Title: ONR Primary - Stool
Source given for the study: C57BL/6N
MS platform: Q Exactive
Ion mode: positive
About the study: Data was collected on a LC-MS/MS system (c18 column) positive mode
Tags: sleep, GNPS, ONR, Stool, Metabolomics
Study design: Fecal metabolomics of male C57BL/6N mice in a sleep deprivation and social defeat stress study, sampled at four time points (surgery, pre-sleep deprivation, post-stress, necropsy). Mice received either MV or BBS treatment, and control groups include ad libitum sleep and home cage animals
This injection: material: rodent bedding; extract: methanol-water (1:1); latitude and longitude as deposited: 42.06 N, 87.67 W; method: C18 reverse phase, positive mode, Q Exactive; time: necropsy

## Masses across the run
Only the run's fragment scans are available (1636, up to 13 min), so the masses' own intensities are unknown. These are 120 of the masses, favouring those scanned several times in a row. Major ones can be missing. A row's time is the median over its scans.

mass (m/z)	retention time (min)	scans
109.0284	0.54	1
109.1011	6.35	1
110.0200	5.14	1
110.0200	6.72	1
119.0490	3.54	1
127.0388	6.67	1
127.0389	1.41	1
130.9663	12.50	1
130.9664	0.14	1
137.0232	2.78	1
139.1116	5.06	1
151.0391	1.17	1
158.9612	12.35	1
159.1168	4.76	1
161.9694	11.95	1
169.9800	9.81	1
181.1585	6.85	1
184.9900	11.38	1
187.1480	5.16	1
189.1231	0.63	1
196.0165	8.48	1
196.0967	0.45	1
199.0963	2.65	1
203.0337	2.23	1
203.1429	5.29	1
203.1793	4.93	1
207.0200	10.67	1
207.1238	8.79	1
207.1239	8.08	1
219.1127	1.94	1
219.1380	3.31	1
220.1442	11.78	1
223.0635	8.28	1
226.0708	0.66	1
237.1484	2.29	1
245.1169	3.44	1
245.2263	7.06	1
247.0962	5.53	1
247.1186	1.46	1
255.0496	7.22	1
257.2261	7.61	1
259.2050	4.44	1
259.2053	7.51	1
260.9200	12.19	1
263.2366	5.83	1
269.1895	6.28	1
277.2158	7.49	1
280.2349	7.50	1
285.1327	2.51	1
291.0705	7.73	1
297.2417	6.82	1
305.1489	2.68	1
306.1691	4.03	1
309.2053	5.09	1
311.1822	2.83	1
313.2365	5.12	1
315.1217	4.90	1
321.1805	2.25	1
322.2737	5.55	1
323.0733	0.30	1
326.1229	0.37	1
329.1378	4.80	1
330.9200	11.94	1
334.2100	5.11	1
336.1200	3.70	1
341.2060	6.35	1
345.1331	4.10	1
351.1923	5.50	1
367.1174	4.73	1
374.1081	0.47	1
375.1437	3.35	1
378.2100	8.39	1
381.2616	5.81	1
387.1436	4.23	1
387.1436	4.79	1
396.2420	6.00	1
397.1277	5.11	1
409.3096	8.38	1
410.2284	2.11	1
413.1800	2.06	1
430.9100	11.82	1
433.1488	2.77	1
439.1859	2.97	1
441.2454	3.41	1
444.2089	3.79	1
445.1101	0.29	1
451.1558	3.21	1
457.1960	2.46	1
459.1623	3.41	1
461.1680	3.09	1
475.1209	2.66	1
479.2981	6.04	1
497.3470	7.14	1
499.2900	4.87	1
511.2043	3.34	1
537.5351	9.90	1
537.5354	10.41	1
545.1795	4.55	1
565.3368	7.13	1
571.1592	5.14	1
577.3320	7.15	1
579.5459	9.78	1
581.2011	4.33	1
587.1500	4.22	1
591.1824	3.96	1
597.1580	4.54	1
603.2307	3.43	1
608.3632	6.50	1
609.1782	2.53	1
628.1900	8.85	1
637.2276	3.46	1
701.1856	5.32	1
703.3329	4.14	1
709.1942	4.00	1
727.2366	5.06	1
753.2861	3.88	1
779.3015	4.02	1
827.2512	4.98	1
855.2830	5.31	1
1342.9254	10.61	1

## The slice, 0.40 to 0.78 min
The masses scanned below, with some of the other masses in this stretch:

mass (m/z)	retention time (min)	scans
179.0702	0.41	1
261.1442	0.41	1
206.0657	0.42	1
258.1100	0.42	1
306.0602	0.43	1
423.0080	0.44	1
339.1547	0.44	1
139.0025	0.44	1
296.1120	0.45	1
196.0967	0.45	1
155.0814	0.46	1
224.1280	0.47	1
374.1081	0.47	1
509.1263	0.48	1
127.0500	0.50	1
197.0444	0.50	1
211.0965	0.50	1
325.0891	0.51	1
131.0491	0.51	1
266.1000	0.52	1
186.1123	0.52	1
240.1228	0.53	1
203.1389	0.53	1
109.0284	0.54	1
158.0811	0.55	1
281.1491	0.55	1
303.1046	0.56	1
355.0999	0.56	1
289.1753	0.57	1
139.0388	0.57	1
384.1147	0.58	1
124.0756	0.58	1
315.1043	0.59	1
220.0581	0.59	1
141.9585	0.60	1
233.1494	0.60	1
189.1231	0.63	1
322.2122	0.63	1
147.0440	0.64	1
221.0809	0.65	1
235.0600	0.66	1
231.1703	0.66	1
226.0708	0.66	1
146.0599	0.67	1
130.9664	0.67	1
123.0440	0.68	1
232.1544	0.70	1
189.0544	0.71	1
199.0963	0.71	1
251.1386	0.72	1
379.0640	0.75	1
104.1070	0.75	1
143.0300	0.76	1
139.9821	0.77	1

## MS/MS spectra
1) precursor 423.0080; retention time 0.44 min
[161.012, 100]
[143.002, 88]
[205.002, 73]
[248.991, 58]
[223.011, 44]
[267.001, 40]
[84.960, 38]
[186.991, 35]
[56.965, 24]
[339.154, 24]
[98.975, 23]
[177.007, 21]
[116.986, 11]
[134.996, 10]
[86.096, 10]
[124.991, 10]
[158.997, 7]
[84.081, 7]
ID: Reads as metal adduct ion. Confidence 0.62.

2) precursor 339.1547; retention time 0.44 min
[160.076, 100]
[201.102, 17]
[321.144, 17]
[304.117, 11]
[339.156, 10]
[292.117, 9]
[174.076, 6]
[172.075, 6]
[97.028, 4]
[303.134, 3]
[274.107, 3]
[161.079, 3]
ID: Composition C16H23N2O6+; not identified further. Confidence 1.00.
Fragment ions:
- 97.028: C5H5O2+
- 160.076: C10H10NO+
- 172.075: C11H10NO+
- 174.076: C7H12NO4+
- 201.102: C12H13N2O+
- 292.117: C15H18NO5+
- 304.117: C16H18NO5+
- 321.144: C16H21N2O5+
- 339.156: precursor

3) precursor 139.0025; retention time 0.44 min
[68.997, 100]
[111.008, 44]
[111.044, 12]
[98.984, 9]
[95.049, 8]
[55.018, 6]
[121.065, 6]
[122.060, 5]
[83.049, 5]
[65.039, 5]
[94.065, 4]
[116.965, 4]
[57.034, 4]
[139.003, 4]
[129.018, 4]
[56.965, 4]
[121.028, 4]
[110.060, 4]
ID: Composition C6H3O4+; not identified further. Confidence 0.99.
Chance of each structure for C6H4O5 [M+H-H2O]+:
- 4-hydroxy-6-oxopyran-3-carboxylic acid, O=C(O)c1coc(=O)cc1O: 0.12
- 2-hydroxy-6-oxopyran-4-carboxylic acid, O=C(O)c1cc(O)oc(=O)c1: 0.09
- 4-hydroxy-6-oxopyran-2-carboxylic acid, O=C(O)c1cc(O)cc(=O)o1: 0.08
- other: 0.71
Fragment ions:
- 55.018: C3H3O+
- 68.997: C3HO2+
- 111.008: C5H3O3+
- 139.003: precursor

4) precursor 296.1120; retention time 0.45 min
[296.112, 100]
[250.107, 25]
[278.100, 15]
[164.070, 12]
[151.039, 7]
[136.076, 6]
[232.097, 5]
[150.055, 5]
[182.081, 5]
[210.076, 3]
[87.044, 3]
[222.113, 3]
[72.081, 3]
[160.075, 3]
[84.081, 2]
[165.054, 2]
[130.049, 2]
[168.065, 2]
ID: Composition C14H18NO6+; not identified further. Confidence 0.95.
Fragment ions:
- 72.081: C4H10N+
- 84.081: C5H10N+
- 87.044: C4H7O2+
- 130.049: C5H8NO3+
- 136.076: C8H10NO+
- 150.055: C8H8NO2+
- 151.039: C8H7O3+
- 160.075: C10H10NO+
- 164.070: C9H10NO2+
- 165.054: C9H9O3+
- 168.065: C8H10NO3+
- 182.081: C9H12NO3+
- 210.076: C10H12NO4+
- 222.113: C12H16NO3+
- 232.097: C13H14NO3+
- 250.107: C13H16NO4+
- 296.112: precursor

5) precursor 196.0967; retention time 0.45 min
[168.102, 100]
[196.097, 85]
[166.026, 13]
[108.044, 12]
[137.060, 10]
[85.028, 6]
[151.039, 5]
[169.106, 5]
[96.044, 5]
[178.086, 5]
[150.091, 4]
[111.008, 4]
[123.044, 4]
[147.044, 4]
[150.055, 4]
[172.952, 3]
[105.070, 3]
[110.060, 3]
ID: C10H14NO3+; most likely C10H13NO3 as [M+H]+. No structure assigned. Confidence 0.92.
Chance of each structure for C10H13NO3 [M+H]+:
- 5-(1-hydroxybutyl)pyridine-2-carboxylic acid, CCCC(O)c1ccc(C(=O)O)nc1: 0.16
- 5-(2-hydroxybutyl)pyridine-2-carboxylic acid, CCC(O)Cc1ccc(C(=O)O)nc1: 0.07
- other: 0.77
Fragment ions:
- 85.028: C4H5O2+
- 96.044: C5H6NO+
- 108.044: C6H6NO+
- 137.060: C8H9O2+
- 150.091: C9H12NO+
- 151.039: C8H7O3+
- 168.102: C9H14NO2+
- 178.086: C10H12NO2+
- 196.097: precursor

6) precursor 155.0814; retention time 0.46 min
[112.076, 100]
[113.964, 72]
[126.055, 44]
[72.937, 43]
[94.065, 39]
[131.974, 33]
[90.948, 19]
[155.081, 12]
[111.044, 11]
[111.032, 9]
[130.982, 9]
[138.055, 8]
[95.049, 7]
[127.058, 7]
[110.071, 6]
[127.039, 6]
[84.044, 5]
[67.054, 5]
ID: Composition C7H11N2O2+; not identified further. Confidence 0.99.
Fragment ions:
- 67.054: C5H7+
- 84.044: C4H6NO+
- 94.065: C6H8N+
- 95.049: C6H7O+
- 111.044: C6H7O2+
- 112.076: C6H10NO+
- 126.055: C6H8NO2+
- 138.055: C7H8NO2+
- 155.081: precursor

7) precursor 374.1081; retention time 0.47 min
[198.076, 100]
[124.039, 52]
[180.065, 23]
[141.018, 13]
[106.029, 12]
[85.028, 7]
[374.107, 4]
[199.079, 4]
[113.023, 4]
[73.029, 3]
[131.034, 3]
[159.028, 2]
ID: Composition C15H20NO10+; not identified further. Confidence 1.00. Class: Organooxygen compounds.
Fragment ions:
- 85.028: C4H5O2+
- 106.029: C6H4NO+
- 124.039: C6H6NO2+
- 141.018: C6H5O4+
- 180.065: C9H10NO3+
- 198.076: C9H12NO4+
- 374.107: precursor

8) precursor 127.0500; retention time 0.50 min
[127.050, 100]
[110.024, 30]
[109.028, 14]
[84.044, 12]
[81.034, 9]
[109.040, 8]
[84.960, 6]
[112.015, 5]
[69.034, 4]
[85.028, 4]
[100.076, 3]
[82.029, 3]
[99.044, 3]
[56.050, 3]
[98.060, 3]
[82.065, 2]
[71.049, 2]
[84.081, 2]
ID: C5H7N2O2+; most likely C5H6N2O2 as [M+H]+. No structure assigned. Confidence 0.98.
Chance of each structure for C5H6N2O2 [M+H]+:
- Thymine, Cc1cnc(O)nc1O: 0.35
- other: 0.65
Fragment ions:
- 56.050: C3H6N+
- 69.034: C4H5O+
- 71.049: C4H7O+
- 82.029: C4H4NO+
- 84.044: C4H6NO+
- 85.028: C4H5O2+
- 109.040: C5H5N2O+
- 110.024: C5H4NO2+
- 127.050: precursor

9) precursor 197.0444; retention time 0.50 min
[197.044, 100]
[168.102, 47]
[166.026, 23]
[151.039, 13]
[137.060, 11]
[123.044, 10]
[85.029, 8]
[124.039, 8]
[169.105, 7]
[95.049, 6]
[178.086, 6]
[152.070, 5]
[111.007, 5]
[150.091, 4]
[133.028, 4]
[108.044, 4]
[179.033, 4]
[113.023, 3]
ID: Tentative composition C9H9O5+. Confidence 0.80.
Chance of each structure for C9H8O5 [M+H]+:
- 3,4-methylenedioxymandelic acid, O=C(O)C(O)c1ccc2c(c1)OCO2: 0.07
- Flavipin, Cc1c(O)c(O)c(O)c(C=O)c1C=O: 0.03
- other: 0.90
Fragment ions:
- 85.029: C4H5O2+
- 95.049: C6H7O+
- 111.007: C5H3O3+
- 113.023: C5H5O3+
- 123.044: C7H7O2+
- 133.028: C8H5O2+
- 151.039: C8H7O3+
- 166.026: C8H6O4+•
- 179.033: C9H7O4+
- 197.044: precursor

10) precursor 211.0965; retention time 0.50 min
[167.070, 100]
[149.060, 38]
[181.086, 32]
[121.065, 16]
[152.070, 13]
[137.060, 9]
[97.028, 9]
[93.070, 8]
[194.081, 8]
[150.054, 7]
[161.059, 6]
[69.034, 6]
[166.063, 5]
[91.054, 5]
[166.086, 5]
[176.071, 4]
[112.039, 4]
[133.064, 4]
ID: Composition C11H15O4+; not identified further. Confidence 1.00.
Fragment ions:
- 69.034: C4H5O+
- 91.054: C7H7+
- 93.070: C7H9+
- 97.028: C5H5O2+
- 121.065: C8H9O+
- 137.060: C8H9O2+
- 149.060: C9H9O2+
- 161.059: C10H9O2+
- 167.070: C9H11O3+
- 181.086: C10H13O3+

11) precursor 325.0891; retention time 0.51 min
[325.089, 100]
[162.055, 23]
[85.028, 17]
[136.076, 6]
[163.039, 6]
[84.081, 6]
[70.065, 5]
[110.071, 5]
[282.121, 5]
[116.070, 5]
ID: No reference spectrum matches. Formula candidates: C11H13N6O6+, score 0.08. Small ions: 136.076 C8H10NO+, 110.071 C5H8N3+, 85.028 C4H5O2+, 84.081 C5H10N+, 70.065 C4H8N+. Possible markers: 136.076 (tyrosine immonium), 110.071 (histidine immonium), 84.081 (lysine or pipecolate immonium).

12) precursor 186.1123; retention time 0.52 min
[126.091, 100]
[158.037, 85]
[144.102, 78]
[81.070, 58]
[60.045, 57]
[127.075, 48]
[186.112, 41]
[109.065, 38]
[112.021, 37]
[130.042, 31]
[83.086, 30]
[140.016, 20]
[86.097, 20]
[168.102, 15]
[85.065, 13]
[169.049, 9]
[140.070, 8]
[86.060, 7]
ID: Composition C9H16NO3+; not identified further. Confidence 0.99.
Fragment ions:
- 60.045: C2H6NO+
- 81.070: C6H9+
- 83.086: C6H11+
- 85.065: C5H9O+
- 86.060: C4H8NO+
- 86.097: C5H12N+
- 109.065: C7H9O+
- 126.091: C7H12NO+
- 127.075: C7H11O2+
- 140.070: C7H10NO2+
- 144.102: C7H14NO2+
- 168.102: C9H14NO2+
- 186.112: precursor

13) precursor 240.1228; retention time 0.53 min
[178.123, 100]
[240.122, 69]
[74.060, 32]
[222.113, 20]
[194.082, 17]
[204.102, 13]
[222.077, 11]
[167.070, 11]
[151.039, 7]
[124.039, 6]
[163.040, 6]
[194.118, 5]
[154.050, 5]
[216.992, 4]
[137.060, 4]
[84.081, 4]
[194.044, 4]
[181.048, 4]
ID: C12H18NO4+; most likely C12H17NO4 as [M+H]+. No structure assigned. Confidence 0.71.
Fragment ions:
- 74.060: C3H8NO+
- 84.081: C5H10N+
- 124.039: C6H6NO2+
- 137.060: C8H9O2+
- 151.039: C8H7O3+
- 154.050: C7H8NO3+
- 163.040: C9H7O3+
- 167.070: C9H11O3+
- 178.123: C11H16NO+
- 194.082: C10H12NO3+
- 194.118: C11H16NO2+
- 204.102: C12H14NO2+
- 222.113: C12H16NO3+
- 240.122: precursor

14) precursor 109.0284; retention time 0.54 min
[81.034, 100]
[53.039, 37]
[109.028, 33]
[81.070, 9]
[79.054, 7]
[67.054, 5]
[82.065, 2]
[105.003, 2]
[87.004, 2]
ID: Composition C6H5O2+; not identified further. Confidence 1.00.
Chance of each structure:
- 1,4-benzoquinone, O=C1C=CC(=O)C=C1 as [M+H]+: 0.27
- 5-Hydroxymethyl-2-furancarboxaldehyde, O=Cc1ccc(CO)o1 as [M+H-H2O]+: 0.10
- 1,2-Benzoquinone, O=C1C=CC=CC1=O as [M+H]+: 0.06
- other: 0.57
Fragment ions:
- 53.039: C4H5+
- 81.034: C5H5O+
- 109.028: precursor

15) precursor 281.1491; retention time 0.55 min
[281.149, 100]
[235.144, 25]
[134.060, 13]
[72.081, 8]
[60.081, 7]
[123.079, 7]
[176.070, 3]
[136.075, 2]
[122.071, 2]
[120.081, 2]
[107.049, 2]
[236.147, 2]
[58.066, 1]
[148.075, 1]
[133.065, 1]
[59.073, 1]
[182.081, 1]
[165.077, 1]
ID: Tentative composition C14H21N2O4+. Confidence 0.90. Class: Carboxylic acids and derivatives.
Chance of each structure for C14H20N2O4 [M+H]+:
- CCC(C)C(N=Cc1c(CO)cnc(C)c1O)C(=O)O: 0.16
- Val-Tyr, CC(C)C(N)C(=O)NC(Cc1ccc(O)cc1)C(=O)O: 0.03
- other: 0.81
Fragment ions:
- 58.066: C3H8N+
- 60.081: C3H10N+
- 72.081: C4H10N+
- 107.049: C7H7O+
- 120.081: C8H10N+
- 133.065: C9H9O+
- 134.060: C8H8NO+
- 136.075: C8H10NO+
- 148.075: C9H10NO+
- 176.070: C10H10NO2+
- 235.144: C13H19N2O2+
- 281.149: precursor

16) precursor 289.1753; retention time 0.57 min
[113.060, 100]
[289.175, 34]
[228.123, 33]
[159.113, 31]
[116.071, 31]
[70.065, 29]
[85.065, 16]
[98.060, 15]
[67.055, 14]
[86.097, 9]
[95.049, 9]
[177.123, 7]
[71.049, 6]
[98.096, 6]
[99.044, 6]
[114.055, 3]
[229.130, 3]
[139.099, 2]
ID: Composition C13H25N2O5+; not identified further. Confidence 0.93. Class: Carboxylic acids and derivatives.
Chance of each structure for C13H24N2O5 [M+H]+:
- CC(=CC(=O)NCCCC(C(=O)O)[N+](C)(C)[O-])CCO (in silico): 0.11
- CC(=CC(=O)N(O)CCCC(C(=O)O)N(C)C)CCO (in silico): 0.04
- other: 0.85
Fragment ions:
- 67.055: C5H7+
- 70.065: C4H8N+
- 71.049: C4H7O+
- 85.065: C5H9O+
- 86.097: C5H12N+
- 95.049: C6H7O+
- 98.060: C5H8NO+
- 98.096: C6H12N+
- 99.044: C5H7O2+
- 113.060: C6H9O2+
- 116.071: C5H10NO2+
- 159.113: C7H15N2O2+
- 177.123: C7H17N2O3+
- 228.123: C11H18NO4+
- 289.175: precursor

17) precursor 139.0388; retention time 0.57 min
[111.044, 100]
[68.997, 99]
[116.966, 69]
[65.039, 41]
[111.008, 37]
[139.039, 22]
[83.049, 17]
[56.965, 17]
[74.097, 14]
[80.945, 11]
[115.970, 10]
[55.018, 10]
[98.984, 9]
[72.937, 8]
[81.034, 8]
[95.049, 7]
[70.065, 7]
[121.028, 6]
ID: Composition C7H7O3+; not identified further. Confidence 0.98.
Chance of each structure for C7H6O3 [M+H]+:
- 3,6-dihydroxycyclohepta-2,4,6-trien-1-one, O=c1cc(O)ccc(O)c1: 0.18
- O=c1ccc(O)ccc1O (in silico): 0.05
- other: 0.77
Fragment ions:
- 55.018: C3H3O+
- 65.039: C5H5+
- 68.997: C3HO2+
- 81.034: C5H5O+
- 83.049: C5H7O+
- 95.049: C6H7O+
- 111.008: C5H3O3+
- 111.044: C6H7O2+
- 121.028: C7H5O2+
- 139.039: precursor

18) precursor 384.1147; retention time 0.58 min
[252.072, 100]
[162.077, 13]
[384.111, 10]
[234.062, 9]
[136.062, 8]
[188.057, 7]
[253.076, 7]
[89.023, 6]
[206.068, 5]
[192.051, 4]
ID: Level 2: S-N6-succinyladenosine | C14H17N5O8 | [M+H]+ | O=C(O)CC(Nc1ncnc2c1ncn2C1OC(CO)C(O)C1O)C(=O)O. Compound class: Purine nucleosides.
Fragment ions:
- 136.062: C5H6N5+ protonated adenine
- 162.077: C7H8N5+
- 188.057: C8H6N5O+
- 192.051: C7H6N5O2+
- 206.068: C8H8N5O2+
- 234.062: C9H8N5O3+
- 252.072: C9H10N5O4+ from *n1cnc2c(NC(CC(=O)O)C(=O)O)ncnc21
- 384.111: precursor

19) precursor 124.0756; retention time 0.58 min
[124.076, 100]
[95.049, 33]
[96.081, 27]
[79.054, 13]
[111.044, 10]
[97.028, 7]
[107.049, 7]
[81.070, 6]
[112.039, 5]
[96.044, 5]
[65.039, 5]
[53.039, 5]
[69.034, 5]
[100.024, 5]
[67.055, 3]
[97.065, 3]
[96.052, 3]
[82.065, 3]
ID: Composition C7H10NO+; not identified further. Confidence 1.00.
Fragment ions:
- 53.039: C4H5+
- 65.039: C5H5+
- 67.055: C5H7+
- 69.034: C4H5O+
- 79.054: C6H7+
- 81.070: C6H9+
- 82.065: C5H8N+
- 95.049: C6H7O+
- 96.044: C5H6NO+
- 96.081: C6H10N+
- 97.065: C6H9O+
- 107.049: C7H7O+
- 124.076: precursor

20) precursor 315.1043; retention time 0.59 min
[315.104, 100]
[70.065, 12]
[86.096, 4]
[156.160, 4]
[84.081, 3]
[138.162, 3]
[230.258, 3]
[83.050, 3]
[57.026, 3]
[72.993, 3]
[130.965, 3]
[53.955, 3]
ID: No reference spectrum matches. No confident formula. Small ions: 86.096 C5H12N+, 84.081 C5H10N+, 70.065 C4H8N+. Possible markers: 86.096 (leucine or isoleucine immonium), 84.081 (lysine or pipecolate immonium), 70.065 (proline immonium).

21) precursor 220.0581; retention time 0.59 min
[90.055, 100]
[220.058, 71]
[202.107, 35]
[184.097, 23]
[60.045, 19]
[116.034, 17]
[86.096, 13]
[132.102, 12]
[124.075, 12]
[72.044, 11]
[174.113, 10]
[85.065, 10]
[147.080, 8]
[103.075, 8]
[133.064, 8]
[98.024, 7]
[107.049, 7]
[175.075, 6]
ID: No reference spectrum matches. No confident formula. Small ions: 124.075 C7H10NO+, 116.034 C4H6NO3+, 107.049 C7H7O+, 98.024 C4H4NO2+, 90.055 C3H8NO2+, 85.065 C5H9O+, 72.044 C3H6NO+, 60.045 C2H6NO+.

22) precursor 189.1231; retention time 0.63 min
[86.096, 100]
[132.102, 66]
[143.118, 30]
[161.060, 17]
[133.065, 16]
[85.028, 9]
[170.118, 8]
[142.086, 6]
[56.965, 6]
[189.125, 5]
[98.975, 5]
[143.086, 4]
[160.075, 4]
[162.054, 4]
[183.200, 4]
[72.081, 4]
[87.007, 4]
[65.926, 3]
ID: C8H17N2O3+; most likely C8H16N2O3 as [M+H]+. No structure assigned. Confidence 0.93. Class: Carboxylic acids and derivatives.
Chance of each structure for C8H16N2O3 [M+H]+:
- Gly-Ile, CCC(C)C(NC(=O)CN)C(=O)O: 0.15
- Gly-Leu, CC(C)CC(NC(=O)CN)C(=O)O: 0.12
- other: 0.73
Fragment ions:
- 85.028: C4H5O2+
- 86.096: C5H12N+
- 132.102: C6H14NO2+
- 142.086: C7H12NO2+
- 143.118: C7H15N2O+
- 189.125: precursor

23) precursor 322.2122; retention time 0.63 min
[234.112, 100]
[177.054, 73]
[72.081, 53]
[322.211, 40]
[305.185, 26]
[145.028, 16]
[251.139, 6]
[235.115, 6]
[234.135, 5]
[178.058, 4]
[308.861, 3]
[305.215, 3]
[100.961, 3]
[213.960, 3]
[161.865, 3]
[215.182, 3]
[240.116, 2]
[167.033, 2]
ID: C17H28N3O3+; most likely C17H27N3O3 as [M+H]+. No structure assigned. Confidence 0.98.
Chance of each structure for C17H27N3O3 [M+H]+:
- COc1cc(C=CC(=O)NCCCNCCCCN)ccc1O (in silico): 0.18
- COc1cc(C=CC(=O)NCCCCNCCCN)ccc1O: 0.16
- other: 0.66
Fragment ions:
- 72.081: C4H10N+
- 145.028: C9H5O2+
- 177.054: C10H9O3+
- 234.112: C13H16NO3+
- 251.139: C13H19N2O3+
- 305.185: C17H25N2O3+
- 322.211: precursor

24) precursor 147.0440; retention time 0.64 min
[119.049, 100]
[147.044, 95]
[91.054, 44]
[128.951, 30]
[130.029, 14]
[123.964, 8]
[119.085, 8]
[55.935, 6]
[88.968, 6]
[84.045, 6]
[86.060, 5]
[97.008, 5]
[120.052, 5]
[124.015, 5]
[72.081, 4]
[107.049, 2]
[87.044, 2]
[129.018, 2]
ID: Composition C9H7O2+; not identified further. Confidence 1.00.
Fragment ions:
- 91.054: C7H7+
- 119.049: C8H7O+
- 147.044: precursor

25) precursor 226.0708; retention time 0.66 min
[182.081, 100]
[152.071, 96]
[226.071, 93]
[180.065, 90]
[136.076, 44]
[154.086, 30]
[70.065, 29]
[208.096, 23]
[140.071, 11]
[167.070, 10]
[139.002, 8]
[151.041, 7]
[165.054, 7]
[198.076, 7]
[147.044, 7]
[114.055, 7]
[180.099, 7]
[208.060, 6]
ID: C10H12NO5+; most likely C10H11NO5 as [M+H]+. No structure assigned. Confidence 0.78.
Fragment ions:
- 70.065: C4H8N+
- 114.055: C5H8NO2+
- 136.076: C8H10NO+
- 140.071: C7H10NO2+
- 147.044: C9H7O2+
- 152.071: C8H10NO2+
- 154.086: C8H12NO2+
- 165.054: C9H9O3+
- 167.070: C9H11O3+
- 180.065: C9H10NO3+
- 182.081: C9H12NO3+
- 198.076: C9H12NO4+
- 208.060: C10H10NO4+
- 226.071: precursor

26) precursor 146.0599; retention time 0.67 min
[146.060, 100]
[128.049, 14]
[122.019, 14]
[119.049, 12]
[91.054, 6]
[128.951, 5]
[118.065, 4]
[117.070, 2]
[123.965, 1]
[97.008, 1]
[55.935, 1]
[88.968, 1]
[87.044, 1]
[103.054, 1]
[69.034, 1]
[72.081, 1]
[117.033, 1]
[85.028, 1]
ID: Composition C9H8NO+; not identified further. Confidence 1.00.
Fragment ions:
- 69.034: C4H5O+
- 91.054: C7H7+
- 103.054: C8H7+
- 117.033: C8H5O+
- 118.065: C8H8N+
- 119.049: C8H7O+
- 128.049: C9H6N+
- 146.060: precursor

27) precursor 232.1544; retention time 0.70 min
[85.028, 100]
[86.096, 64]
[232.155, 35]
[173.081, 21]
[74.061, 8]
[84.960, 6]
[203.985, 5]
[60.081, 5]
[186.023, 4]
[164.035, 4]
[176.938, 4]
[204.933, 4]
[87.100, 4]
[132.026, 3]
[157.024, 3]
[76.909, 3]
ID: CAR 4:0, C11H21NO4, [M+H]+; acylcarnitine by its class-specific fragments.
Fragment ions:
- 60.081: C3H10N+
- 74.061: C3H8NO+
- 85.028: C4H5O2+
- 86.096: C5H12N+
- 173.081: C8H13O4+
- 232.155: precursor

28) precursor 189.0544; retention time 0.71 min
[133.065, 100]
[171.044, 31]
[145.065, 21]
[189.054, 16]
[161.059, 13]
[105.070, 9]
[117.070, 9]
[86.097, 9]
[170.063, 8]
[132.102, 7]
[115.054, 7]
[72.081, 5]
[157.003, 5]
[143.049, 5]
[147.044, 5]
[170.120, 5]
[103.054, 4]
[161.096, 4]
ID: Composition C11H9O3+; not identified further. Confidence 1.00.
Fragment ions:
- 103.054: C8H7+
- 105.070: C8H9+
- 115.054: C9H7+
- 117.070: C9H9+
- 133.065: C9H9O+
- 143.049: C10H7O+
- 145.065: C10H9O+
- 147.044: C9H7O2+
- 161.059: C10H9O2+
- 171.044: C11H7O2+
- 189.054: precursor

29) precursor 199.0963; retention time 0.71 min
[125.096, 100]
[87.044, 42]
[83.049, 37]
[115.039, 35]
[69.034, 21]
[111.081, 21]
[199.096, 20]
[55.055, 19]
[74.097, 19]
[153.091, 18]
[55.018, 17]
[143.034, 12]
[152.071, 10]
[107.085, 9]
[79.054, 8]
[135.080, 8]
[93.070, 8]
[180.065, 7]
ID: Composition C10H15O4+; not identified further. Confidence 1.00.
Fragment ions:
- 55.018: C3H3O+
- 55.055: C4H7+
- 69.034: C4H5O+
- 79.054: C6H7+
- 83.049: C5H7O+
- 87.044: C4H7O2+
- 93.070: C7H9+
- 107.085: C8H11+
- 111.081: C7H11O+
- 115.039: C5H7O3+
- 125.096: C8H13O+
- 135.080: C9H11O+
- 143.034: C6H7O4+
- 153.091: C9H13O2+
- 199.096: precursor

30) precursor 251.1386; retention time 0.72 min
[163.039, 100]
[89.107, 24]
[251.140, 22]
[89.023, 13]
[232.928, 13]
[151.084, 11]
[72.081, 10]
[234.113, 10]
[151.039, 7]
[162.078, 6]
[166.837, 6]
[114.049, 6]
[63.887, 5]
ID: C13H18N2O3, seen as [M+H]+; assigned to Caffeoyl putrescin, NCCCCNC(=O)C=Cc1ccc(O)c(O)c1. Confidence 0.95. Class: Cinnamic acids and derivatives.
Chance of each structure for C13H18N2O3 [M+H]+:
- Caffeoyl putrescin, NCCCCNC(=O)C=Cc1ccc(O)c(O)c1: 0.95
- other: 0.05
Fragment ions:
- 72.081: C4H10N+ from *CCCCN
- 89.023: C3H5O3+
- 89.107: C4H13N2+ from *NCCCCN
- 151.039: C8H7O3+
- 163.039: C9H7O3+ caffeoyl acylium
- 234.113: C13H16NO3+
- 251.140: precursor

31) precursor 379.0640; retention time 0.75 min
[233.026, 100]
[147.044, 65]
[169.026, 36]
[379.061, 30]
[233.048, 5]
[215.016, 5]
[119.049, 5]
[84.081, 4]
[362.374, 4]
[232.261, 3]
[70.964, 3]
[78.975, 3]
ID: [M+Na]+ of C15H16O10; best candidate, uncertain: Coumaroyl + C6H9O8, O=C(C=Cc1ccc(O)cc1)OC(C(=O)O)C(O)C(O)C(O)C(=O)O. Confidence 0.66.
Chance of each structure for C15H16O10 [M+Na]+:
- Coumaroyl + C6H9O8, O=C(C=Cc1ccc(O)cc1)OC(C(=O)O)C(O)C(O)C(O)C(=O)O: 0.66
- other: 0.34
Fragment ions:
- 119.049: C8H7O+
- 147.044: C9H7O2+
- 169.026: C9H6NaO2+
- 215.016: C6H8NaO7+
- 233.026: C6H10NaO8+
- 379.061: precursor

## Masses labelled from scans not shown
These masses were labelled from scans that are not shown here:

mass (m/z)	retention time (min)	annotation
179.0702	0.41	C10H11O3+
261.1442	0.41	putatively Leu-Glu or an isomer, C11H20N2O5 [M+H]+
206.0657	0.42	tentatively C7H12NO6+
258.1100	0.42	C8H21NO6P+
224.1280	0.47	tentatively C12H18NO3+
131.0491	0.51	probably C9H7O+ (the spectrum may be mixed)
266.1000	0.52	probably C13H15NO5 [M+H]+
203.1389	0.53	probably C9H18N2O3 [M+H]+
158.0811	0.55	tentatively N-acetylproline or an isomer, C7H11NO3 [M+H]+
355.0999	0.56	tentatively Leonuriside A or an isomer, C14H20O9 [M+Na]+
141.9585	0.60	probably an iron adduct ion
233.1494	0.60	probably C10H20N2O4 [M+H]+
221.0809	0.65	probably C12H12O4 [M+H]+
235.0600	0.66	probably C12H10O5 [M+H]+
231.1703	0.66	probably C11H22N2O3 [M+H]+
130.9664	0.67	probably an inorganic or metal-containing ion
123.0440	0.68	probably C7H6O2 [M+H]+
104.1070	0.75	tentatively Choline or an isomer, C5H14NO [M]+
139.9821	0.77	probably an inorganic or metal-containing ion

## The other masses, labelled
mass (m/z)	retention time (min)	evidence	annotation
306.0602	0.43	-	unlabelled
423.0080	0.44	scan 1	probably a metal adduct ion
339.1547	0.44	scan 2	C16H23N2O6+
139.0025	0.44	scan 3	C6H3O4+
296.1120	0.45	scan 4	C14H18NO6+
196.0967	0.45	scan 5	probably C10H13NO3 [M+H]+
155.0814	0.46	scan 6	C7H11N2O2+
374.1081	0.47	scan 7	C15H20NO10+
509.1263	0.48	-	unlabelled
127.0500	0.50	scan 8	probably C5H6N2O2 [M+H]+
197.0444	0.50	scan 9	tentatively C9H9O5+
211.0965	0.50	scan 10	C11H15O4+
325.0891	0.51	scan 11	unlabelled
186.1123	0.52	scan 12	C9H16NO3+
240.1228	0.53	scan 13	probably C12H17NO4 [M+H]+
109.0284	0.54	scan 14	C6H5O2+
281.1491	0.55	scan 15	tentatively C14H21N2O4+
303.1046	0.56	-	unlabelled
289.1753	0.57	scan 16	C13H25N2O5+
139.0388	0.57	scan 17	C7H7O3+
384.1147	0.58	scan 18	putatively S-N6-succinyladenosine, C14H17N5O8 [M+H]+
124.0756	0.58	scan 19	C7H10NO+
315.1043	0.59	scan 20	unlabelled
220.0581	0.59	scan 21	unlabelled
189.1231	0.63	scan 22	probably C8H16N2O3 [M+H]+
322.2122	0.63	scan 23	probably C17H27N3O3 [M+H]+
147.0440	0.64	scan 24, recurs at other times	C9H7O2+ (perhaps background, or a peak's tail)
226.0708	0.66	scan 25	probably C10H11NO5 [M+H]+
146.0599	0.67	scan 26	C9H8NO+
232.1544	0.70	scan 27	CAR 4:0, C11H21NO4 [M+H]+
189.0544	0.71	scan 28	C11H9O3+
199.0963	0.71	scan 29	C10H15O4+
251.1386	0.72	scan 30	Caffeoyl putrescin, C13H18N2O3 [M+H]+
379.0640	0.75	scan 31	tentatively Coumaroyl + C6H9O8, C15H16O10 [M+Na]+
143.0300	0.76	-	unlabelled